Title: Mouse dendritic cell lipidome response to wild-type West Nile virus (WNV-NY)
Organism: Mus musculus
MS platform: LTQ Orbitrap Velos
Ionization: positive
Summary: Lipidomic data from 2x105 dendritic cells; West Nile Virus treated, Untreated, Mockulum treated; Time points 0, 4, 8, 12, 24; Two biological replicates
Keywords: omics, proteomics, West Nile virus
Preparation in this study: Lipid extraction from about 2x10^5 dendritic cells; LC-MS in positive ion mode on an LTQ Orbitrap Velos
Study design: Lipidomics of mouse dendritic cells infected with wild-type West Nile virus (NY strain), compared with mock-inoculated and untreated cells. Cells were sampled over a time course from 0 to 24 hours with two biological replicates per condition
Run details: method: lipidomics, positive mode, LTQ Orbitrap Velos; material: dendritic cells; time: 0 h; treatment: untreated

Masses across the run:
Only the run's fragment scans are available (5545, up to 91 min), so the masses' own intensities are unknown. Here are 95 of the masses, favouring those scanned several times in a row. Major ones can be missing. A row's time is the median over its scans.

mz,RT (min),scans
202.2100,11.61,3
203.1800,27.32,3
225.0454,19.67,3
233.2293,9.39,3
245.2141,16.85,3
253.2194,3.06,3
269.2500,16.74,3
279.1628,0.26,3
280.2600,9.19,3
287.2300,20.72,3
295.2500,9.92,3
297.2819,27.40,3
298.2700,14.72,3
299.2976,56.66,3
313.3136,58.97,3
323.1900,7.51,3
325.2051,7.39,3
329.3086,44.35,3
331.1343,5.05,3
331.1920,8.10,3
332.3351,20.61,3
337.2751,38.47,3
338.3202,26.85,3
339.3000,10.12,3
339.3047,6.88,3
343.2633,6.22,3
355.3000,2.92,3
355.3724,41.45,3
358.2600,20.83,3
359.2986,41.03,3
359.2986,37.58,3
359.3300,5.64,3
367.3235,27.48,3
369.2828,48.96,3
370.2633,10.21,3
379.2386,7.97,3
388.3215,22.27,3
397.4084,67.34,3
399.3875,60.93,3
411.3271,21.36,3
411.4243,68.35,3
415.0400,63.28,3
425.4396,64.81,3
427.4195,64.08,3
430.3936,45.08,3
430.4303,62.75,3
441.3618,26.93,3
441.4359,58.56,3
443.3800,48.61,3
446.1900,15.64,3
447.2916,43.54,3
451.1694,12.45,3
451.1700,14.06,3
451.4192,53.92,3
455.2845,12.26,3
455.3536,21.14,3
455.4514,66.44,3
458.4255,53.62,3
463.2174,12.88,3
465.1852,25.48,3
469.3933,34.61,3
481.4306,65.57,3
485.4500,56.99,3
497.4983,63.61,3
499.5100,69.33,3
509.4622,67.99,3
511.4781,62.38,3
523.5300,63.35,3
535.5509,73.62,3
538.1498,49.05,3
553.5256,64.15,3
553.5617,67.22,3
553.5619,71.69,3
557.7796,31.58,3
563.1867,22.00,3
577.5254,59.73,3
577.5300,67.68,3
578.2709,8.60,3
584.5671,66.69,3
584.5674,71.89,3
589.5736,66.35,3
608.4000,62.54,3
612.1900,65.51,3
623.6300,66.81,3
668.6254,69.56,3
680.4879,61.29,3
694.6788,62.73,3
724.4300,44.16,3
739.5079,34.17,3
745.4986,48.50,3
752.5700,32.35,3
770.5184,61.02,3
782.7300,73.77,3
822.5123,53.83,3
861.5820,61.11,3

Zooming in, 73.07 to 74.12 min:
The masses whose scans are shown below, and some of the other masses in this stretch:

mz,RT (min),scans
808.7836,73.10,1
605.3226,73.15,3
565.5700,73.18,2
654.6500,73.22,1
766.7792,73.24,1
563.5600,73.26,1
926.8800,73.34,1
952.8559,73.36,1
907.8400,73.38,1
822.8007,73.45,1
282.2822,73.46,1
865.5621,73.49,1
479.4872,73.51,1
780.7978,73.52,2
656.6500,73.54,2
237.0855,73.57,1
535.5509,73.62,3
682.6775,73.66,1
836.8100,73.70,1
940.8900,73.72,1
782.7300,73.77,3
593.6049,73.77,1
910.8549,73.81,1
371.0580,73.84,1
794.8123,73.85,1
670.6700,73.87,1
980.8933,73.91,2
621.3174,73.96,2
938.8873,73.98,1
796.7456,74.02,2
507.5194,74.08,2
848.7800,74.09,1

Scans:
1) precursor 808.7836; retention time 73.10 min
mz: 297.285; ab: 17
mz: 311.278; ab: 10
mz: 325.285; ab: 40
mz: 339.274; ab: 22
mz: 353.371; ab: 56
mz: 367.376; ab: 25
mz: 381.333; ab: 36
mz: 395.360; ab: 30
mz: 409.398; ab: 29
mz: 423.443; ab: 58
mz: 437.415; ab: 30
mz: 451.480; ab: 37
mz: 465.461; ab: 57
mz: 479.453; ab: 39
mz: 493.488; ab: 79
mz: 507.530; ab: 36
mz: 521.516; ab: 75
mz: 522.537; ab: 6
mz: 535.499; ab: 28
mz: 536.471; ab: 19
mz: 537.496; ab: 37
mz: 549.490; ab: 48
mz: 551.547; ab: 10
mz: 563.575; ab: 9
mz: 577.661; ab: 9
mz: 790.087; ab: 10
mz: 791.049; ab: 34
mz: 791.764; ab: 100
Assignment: Ion formula probably C51H102NO5+. A better scan would help confirm this. Estimated probability 0.79.
Annotated peaks: m/z 297.285 C19H37O2+; m/z 311.278 C23H35+; m/z 339.274 C24H35O+; m/z 437.415 C32H53+; m/z 479.453 C31H59O3+; m/z 537.496 C34H65O4+; m/z 551.547 C36H71O3+; m/z 791.764 C51H99O5+ loss of NH3

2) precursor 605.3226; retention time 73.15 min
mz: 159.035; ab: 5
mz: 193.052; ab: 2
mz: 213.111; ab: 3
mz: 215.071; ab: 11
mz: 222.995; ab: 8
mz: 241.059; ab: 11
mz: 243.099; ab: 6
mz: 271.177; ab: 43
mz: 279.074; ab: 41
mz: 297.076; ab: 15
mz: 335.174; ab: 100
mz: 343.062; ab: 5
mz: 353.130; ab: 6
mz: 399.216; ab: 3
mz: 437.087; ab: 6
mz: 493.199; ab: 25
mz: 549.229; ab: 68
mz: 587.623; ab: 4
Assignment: Likely Bis (2,4-di-tert-butylphenyl) pentaerythritol diphosphite, CC(C)(C)c1ccc(OP2OCC3(CO2)COP(Oc2ccc(C(C)(C)C)cc2C(C)(C)C)OC3)c(C(C)(C)C)c1 (C33H50O6P2, [M+H]+). Estimated probability 0.73. Class: Benzene and substituted derivatives. A better scan would help confirm this.
Annotated peaks: m/z 159.035 C3H13O3P2+; m/z 493.199 C25H35O6P2+
Structure candidates for C33H50O6P2 [M+H]+, most likely first: Bis (2,4-di-tert-butylphenyl) pentaerythritol diphosphite, CC(C)(C)c1ccc(OP2OCC3(CO2)COP(Oc2ccc(C(C)(C)C)cc2C(C)(C)C)OC3)c(C(C)(C)C)c1 73%; something else 27%

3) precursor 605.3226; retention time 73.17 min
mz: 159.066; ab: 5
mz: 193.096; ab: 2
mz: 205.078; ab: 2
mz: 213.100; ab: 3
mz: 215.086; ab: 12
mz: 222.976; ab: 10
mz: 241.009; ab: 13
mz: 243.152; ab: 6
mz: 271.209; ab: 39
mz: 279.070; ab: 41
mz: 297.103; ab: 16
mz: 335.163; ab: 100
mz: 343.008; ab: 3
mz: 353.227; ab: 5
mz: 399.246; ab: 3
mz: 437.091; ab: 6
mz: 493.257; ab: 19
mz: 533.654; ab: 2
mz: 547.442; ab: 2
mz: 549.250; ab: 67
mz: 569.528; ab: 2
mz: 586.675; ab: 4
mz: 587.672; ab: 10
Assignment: The ion is C33H51O6P2+. A better scan would help confirm this.

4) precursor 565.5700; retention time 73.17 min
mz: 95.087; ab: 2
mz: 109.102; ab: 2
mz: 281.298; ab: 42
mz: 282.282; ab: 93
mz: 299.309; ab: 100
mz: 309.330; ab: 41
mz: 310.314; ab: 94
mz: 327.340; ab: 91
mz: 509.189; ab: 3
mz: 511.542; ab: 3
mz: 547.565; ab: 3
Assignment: [M+H]+ of C36H72N2O2; probably N-[2-(hexadecanoylamino)ethyl]octadecanamide, CCCCCCCCCCCCCCCCCC(=O)NCCNC(=O)CCCCCCCCCCCCCCC or a near isomer. Estimated probability 0.72.
Annotated peaks: m/z 281.298 C18H37N2+; m/z 282.282 C18H36NO+; m/z 299.309 C18H39N2O+; m/z 309.330 C20H41N2+; m/z 310.314 C20H40NO+; m/z 327.340 C20H43N2O+

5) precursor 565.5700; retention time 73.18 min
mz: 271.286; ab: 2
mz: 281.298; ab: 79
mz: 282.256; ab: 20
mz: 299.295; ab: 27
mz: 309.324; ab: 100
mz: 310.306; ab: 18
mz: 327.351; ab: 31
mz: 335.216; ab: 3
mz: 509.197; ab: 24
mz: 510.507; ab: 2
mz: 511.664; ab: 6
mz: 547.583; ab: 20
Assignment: The ion is C36H73N2O2+. A better scan would help confirm this.

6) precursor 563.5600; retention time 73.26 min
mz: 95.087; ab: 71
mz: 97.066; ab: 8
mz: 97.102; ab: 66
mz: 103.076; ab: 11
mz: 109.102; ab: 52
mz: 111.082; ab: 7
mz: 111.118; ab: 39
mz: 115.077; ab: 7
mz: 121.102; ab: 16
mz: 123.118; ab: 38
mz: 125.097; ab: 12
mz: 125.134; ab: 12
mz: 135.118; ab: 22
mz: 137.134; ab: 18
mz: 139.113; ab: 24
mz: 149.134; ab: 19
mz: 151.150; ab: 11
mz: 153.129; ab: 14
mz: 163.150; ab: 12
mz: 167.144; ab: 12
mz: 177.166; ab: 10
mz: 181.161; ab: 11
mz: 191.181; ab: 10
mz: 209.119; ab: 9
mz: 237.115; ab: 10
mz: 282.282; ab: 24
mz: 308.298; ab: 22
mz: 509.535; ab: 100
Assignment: Likely formula C36H70N2O2 ([M+H]+, ion C36H71N2O2+). Estimated probability 0.79.
Annotated peaks: m/z 95.087 C7H11+; m/z 97.066 C6H9O+; m/z 97.102 C7H13+; m/z 103.076 C5H11O2+; m/z 109.102 C8H13+; m/z 111.082 C7H11O+; m/z 111.118 C8H15+; m/z 115.077 C6H11O2+; m/z 121.102 C9H13+; m/z 123.118 C9H15+; m/z 125.097 C8H13O+; m/z 125.134 C9H17+; m/z 135.118 C10H15+; m/z 137.134 C10H17+; m/z 139.113 C9H15O+; m/z 149.134 C11H17+; m/z 151.150 C11H19+; m/z 153.129 C10H17O+; m/z 163.150 C12H19+; m/z 167.144 C11H19O+; m/z 177.166 C13H21+; m/z 181.161 C12H21O+; m/z 191.181 C14H23+; m/z 282.282 C18H36NO+; m/z 308.298 C20H38NO+; m/z 509.535 C34H69O2+ loss of C2H2N2

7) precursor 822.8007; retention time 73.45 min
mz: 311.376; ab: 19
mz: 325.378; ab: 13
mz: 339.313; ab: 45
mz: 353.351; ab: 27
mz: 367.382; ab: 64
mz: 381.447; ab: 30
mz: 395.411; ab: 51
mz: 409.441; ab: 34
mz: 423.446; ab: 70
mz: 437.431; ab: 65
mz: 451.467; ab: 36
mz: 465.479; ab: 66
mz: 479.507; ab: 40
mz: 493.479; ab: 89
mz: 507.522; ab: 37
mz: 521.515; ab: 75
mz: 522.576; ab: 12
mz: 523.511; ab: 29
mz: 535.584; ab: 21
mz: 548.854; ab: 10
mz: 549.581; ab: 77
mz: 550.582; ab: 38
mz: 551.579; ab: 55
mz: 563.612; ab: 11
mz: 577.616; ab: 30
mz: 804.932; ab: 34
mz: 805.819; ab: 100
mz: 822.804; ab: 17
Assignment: Ion formula probably C52H104NO5+. A better scan would help confirm this.

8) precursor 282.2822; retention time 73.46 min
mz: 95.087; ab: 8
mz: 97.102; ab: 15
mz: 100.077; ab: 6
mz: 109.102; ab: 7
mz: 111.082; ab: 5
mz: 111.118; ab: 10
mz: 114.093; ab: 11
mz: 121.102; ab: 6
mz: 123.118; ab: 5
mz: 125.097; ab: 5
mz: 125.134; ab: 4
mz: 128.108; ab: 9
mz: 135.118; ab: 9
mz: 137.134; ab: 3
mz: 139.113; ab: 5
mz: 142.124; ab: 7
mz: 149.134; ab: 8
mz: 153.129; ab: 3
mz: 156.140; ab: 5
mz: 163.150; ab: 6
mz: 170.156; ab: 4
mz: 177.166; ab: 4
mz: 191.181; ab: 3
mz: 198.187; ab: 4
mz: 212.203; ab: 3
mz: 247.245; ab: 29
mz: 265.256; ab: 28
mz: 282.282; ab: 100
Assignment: Probably FA 18:1 amide, C18H35NO, as [M+H]+. Estimated probability 0.75.
Annotated peaks: m/z 95.087 C7H11+; m/z 97.102 C7H13+; m/z 100.077 C5H10NO+; m/z 109.102 C8H13+; m/z 111.082 C7H11O+; m/z 111.118 C8H15+; m/z 114.093 C6H12NO+; m/z 121.102 C9H13+; m/z 123.118 C9H15+; m/z 125.097 C8H13O+; m/z 125.134 C9H17+; m/z 128.108 C7H14NO+; m/z 135.118 C10H15+; m/z 137.134 C10H17+; m/z 139.113 C9H15O+; m/z 142.124 C8H16NO+; m/z 149.134 C11H17+; m/z 153.129 C10H17O+; m/z 156.140 C9H18NO+; m/z 170.156 C10H20NO+; m/z 198.187 C12H24NO+ loss of C6H12; m/z 212.203 C13H26NO+ loss of C5H10; m/z 247.245 C18H31+ loss of H2O + NH3; m/z 265.256 C18H33O+ loss of NH3; m/z 282.282 C18H36NO+ precursor

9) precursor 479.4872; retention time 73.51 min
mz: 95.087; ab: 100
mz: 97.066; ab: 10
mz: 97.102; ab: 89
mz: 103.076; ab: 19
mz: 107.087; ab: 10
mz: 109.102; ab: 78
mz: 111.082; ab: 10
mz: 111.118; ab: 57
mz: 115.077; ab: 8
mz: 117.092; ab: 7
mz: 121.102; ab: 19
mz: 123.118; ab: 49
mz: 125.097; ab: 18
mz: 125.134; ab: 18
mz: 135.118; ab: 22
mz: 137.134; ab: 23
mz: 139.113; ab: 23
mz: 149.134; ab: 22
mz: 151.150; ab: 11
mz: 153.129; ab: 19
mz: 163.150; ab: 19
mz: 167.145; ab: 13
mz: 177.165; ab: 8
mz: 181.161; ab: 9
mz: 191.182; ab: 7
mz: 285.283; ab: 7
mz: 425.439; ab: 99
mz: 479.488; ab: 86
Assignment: Ion formula probably C32H63O2+. Estimated probability 0.58.
Annotated peaks: m/z 95.087 C7H11+; m/z 97.066 C6H9O+; m/z 97.102 C7H13+; m/z 103.076 C5H11O2+; m/z 107.087 C8H11+; m/z 109.102 C8H13+; m/z 111.082 C7H11O+; m/z 111.118 C8H15+; m/z 115.077 C6H11O2+; m/z 117.092 C6H13O2+; m/z 121.102 C9H13+; m/z 123.118 C9H15+; m/z 125.097 C8H13O+; m/z 125.134 C9H17+; m/z 135.118 C10H15+; m/z 137.134 C10H17+; m/z 139.113 C9H15O+; m/z 149.134 C11H17+; m/z 151.150 C11H19+; m/z 153.129 C10H17O+; m/z 163.150 C12H19+; m/z 167.145 C11H19O+; m/z 177.165 C13H21+; m/z 181.161 C12H21O+; m/z 191.182 C14H23+; m/z 285.283 C18H37O2+; m/z 425.439 C28H57O2+ loss of C4H6; m/z 479.488 C32H63O2+ precursor

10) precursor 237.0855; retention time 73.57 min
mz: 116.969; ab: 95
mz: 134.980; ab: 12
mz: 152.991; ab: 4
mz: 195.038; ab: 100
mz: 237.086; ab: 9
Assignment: Probably not a sample metabolite as such: calcium adduct ion, CaC8H21O3S+. A better scan would help confirm this. Estimated probability 0.88.

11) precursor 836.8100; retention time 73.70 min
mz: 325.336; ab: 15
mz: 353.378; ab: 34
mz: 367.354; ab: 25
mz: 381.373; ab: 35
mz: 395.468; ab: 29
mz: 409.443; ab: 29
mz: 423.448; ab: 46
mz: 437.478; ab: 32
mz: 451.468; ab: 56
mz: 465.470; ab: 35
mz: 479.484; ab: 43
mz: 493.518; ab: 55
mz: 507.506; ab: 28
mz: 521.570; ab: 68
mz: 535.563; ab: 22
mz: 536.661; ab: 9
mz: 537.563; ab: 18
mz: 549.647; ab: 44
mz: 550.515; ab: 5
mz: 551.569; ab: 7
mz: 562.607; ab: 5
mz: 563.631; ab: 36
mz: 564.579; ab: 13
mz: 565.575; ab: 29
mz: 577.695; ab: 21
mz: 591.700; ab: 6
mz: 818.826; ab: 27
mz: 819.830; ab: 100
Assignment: Ion formula probably C53H106NO5+. A better scan would help confirm this. Estimated probability 0.73.
Annotated peaks: m/z 353.378 C24H49O+; m/z 381.373 C25H49O2+; m/z 395.468 C28H59+; m/z 409.443 C28H57O+; m/z 437.478 C30H61O+; m/z 465.470 C31H61O2+; m/z 479.484 C32H63O2+; m/z 521.570 C36H73O+; m/z 537.563 C36H73O2+; m/z 564.579 C37H74NO2+

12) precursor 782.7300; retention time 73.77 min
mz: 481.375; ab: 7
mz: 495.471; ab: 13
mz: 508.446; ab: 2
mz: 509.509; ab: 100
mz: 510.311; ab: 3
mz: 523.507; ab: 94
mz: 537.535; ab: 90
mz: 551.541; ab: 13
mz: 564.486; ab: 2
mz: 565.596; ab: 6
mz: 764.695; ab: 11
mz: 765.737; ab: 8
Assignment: The ion is C48H96NO6+. Estimated probability 0.94. Class: Glycerolipids. A better scan would help confirm this.
Annotated peaks: m/z 537.535 C35H69O3+; m/z 551.541 C36H71O3+; m/z 565.596 C38H77O2+

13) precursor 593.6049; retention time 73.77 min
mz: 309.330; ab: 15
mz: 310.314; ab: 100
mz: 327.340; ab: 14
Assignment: [M+H]+ of C38H76N2O2; probably CCCCCCCCCCCCCCCCCC(=O)NCCNC(=O)CCCCCCCCCCCCCCCCC or a near isomer. Estimated probability 0.75. Class: Fatty Acyls.
Annotated peaks: m/z 309.330 C20H41N2+; m/z 310.314 C20H40NO+; m/z 327.340 C20H43N2O+

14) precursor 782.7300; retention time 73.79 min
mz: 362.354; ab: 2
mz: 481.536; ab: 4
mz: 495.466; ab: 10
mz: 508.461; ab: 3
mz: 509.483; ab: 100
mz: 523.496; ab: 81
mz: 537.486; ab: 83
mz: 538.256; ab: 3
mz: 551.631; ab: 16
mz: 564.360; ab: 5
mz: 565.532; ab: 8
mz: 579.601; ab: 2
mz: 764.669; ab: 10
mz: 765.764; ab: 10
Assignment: Ion formula probably C48H96NO6+. Estimated probability 0.75.
Annotated peaks: m/z 481.536 C33H69O+; m/z 565.532 C36H69O4+

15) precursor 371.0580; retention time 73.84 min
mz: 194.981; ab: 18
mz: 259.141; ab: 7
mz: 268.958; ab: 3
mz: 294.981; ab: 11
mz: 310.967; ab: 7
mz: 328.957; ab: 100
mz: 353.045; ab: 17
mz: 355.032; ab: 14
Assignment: Reads as metal adduct ion. A better scan would help confirm this. Estimated probability 0.70.

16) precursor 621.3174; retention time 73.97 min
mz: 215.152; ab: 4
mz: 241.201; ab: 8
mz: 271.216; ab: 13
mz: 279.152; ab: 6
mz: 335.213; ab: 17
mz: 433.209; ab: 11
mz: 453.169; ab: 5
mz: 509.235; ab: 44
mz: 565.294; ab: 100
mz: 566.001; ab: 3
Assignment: Likely formula C33H50O7P2 ([M+H]+, ion C33H51O7P2+). A better scan would help confirm this. Estimated probability 0.89.
Annotated peaks: m/z 433.209 C24H35O3P2+; m/z 453.169 C22H31O6P2+; m/z 565.294 C30H47O6P2+ loss of C3H4O
Structure candidates for C33H50O7P2 [M+H]+, most likely first: CC(C)(C)c1ccc(OP2OCC3(CO2)COP(=O)(Oc2ccc(C(C)(C)C)cc2C(C)(C)C)OC3)c(C(C)(C)C)c1 29%; CC(C)(C)c1ccc(OP2(=O)OCC3(CO2)COP(=O)(c2ccc(C(C)(C)C)cc2C(C)(C)C)OC3)c(C(C)(C)C)c1 (in silico) 3%; something else 68%

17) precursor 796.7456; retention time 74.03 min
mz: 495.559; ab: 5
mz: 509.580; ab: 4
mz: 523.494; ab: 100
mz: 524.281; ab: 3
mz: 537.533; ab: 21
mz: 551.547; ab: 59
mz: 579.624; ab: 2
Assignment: Ion formula probably C49H98NO6+. A better scan would help confirm this.

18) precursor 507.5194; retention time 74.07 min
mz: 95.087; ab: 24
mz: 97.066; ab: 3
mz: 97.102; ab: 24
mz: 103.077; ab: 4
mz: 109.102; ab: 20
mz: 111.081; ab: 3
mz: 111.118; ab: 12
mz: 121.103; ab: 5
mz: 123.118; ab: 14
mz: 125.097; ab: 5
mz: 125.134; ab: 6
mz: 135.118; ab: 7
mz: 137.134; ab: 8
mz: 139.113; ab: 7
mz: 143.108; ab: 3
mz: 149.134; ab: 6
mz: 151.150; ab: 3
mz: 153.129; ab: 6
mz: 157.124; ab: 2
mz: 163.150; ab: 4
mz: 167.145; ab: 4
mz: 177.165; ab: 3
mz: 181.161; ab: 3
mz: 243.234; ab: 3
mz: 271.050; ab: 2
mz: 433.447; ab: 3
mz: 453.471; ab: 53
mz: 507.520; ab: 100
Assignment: Ion formula probably C34H67O2+. Estimated probability 0.52.
Annotated peaks: m/z 95.087 C7H11+; m/z 97.066 C6H9O+; m/z 97.102 C7H13+; m/z 103.077 C5H11O2+; m/z 109.102 C8H13+; m/z 111.081 C7H11O+; m/z 111.118 C8H15+; m/z 121.103 C9H13+; m/z 123.118 C9H15+; m/z 125.097 C8H13O+; m/z 125.134 C9H17+; m/z 135.118 C10H15+; m/z 137.134 C10H17+; m/z 139.113 C9H15O+; m/z 143.108 C8H15O2+; m/z 149.134 C11H17+; m/z 151.150 C11H19+; m/z 153.129 C10H17O+; m/z 157.124 C9H17O2+; m/z 163.150 C12H19+; m/z 167.145 C11H19O+; m/z 177.165 C13H21+; m/z 181.161 C12H21O+; m/z 243.234 C15H31O2+; m/z 433.447 C30H57O+ loss of C4H10O; m/z 453.471 C30H61O2+ loss of C4H6; m/z 507.520 C34H67O2+ precursor

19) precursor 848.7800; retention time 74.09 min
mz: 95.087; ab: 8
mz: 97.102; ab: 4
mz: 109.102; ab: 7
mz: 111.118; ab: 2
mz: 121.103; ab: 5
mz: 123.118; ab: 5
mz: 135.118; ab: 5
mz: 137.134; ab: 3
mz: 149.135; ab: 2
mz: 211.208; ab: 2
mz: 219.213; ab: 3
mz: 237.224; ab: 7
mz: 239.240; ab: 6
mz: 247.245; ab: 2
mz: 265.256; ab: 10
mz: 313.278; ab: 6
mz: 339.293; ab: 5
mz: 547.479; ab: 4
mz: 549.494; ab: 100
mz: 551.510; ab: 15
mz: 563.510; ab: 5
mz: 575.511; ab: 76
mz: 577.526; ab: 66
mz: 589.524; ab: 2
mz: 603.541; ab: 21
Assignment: Ion formula probably C53H102NO6+.
Annotated peaks: m/z 95.087 C7H11+; m/z 97.102 C7H13+; m/z 109.102 C8H13+; m/z 121.103 C9H13+; m/z 123.118 C9H15+; m/z 135.118 C10H15+; m/z 237.224 C16H29O+; m/z 239.240 C16H31O+; m/z 265.256 C18H33O+; m/z 313.278 C19H37O3+; m/z 339.293 C21H39O3+; m/z 549.494 C35H65O4+; m/z 551.510 C35H67O4+; m/z 563.510 C36H67O4+; m/z 575.511 C37H67O4+; m/z 577.526 C37H69O4+; m/z 603.541 C39H71O4+

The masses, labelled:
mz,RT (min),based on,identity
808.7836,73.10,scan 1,tentatively C51H102NO5+
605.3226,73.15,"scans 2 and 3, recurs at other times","likely Bis (2,4-di-tert-butylphenyl) pentaerythritol diphosphite, C33H50O6P2 [M+H]+, usually a lab contaminant (perhaps background, or a peak's tail)"
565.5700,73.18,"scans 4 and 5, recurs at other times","likely N-[2-(hexadecanoylamino)ethyl]octadecanamide or an isomer, C36H72N2O2 [M+H]+, usually a lab contaminant (perhaps background, or a peak's tail)"
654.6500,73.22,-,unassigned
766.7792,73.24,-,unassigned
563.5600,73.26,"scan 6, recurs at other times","probably C36H70N2O2 [M+H]+ (perhaps background, or a peak's tail)"
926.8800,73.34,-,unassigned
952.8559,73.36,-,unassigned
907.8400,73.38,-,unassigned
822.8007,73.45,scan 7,tentatively C52H104NO5+
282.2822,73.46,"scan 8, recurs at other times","likely FA 18:1 amide, C18H35NO [M+H]+, usually a lab contaminant (perhaps background, or a peak's tail)"
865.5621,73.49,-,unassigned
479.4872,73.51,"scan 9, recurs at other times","tentatively C32H63O2+ (perhaps background, or a peak's tail)"
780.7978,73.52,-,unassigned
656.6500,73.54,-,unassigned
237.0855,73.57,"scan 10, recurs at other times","probably a calcium adduct ion (perhaps background, or a peak's tail)"
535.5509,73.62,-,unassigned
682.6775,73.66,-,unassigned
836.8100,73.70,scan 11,tentatively C53H106NO5+
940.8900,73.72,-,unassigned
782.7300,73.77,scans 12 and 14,probably C48H96NO6+
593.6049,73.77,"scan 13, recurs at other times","likely CCCCCCCCCCCCCCCCCC(=O)NCCNC(=O)CCCCCCCCCCCCCCCCC or an isomer, C38H76N2O2 [M+H]+, usually a lab contaminant (perhaps background, or a peak's tail)"
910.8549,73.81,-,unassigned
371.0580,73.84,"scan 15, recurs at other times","probably a metal adduct ion (perhaps background, or a peak's tail)"
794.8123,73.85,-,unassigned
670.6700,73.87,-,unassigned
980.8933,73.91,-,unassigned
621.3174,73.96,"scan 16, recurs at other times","probably C33H50O7P2 [M+H]+ (perhaps background, or a peak's tail)"
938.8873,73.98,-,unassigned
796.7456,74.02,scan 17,tentatively C49H98NO6+
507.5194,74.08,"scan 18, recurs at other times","tentatively C34H67O2+ (perhaps background, or a peak's tail)"
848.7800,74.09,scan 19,tentatively C53H102NO6+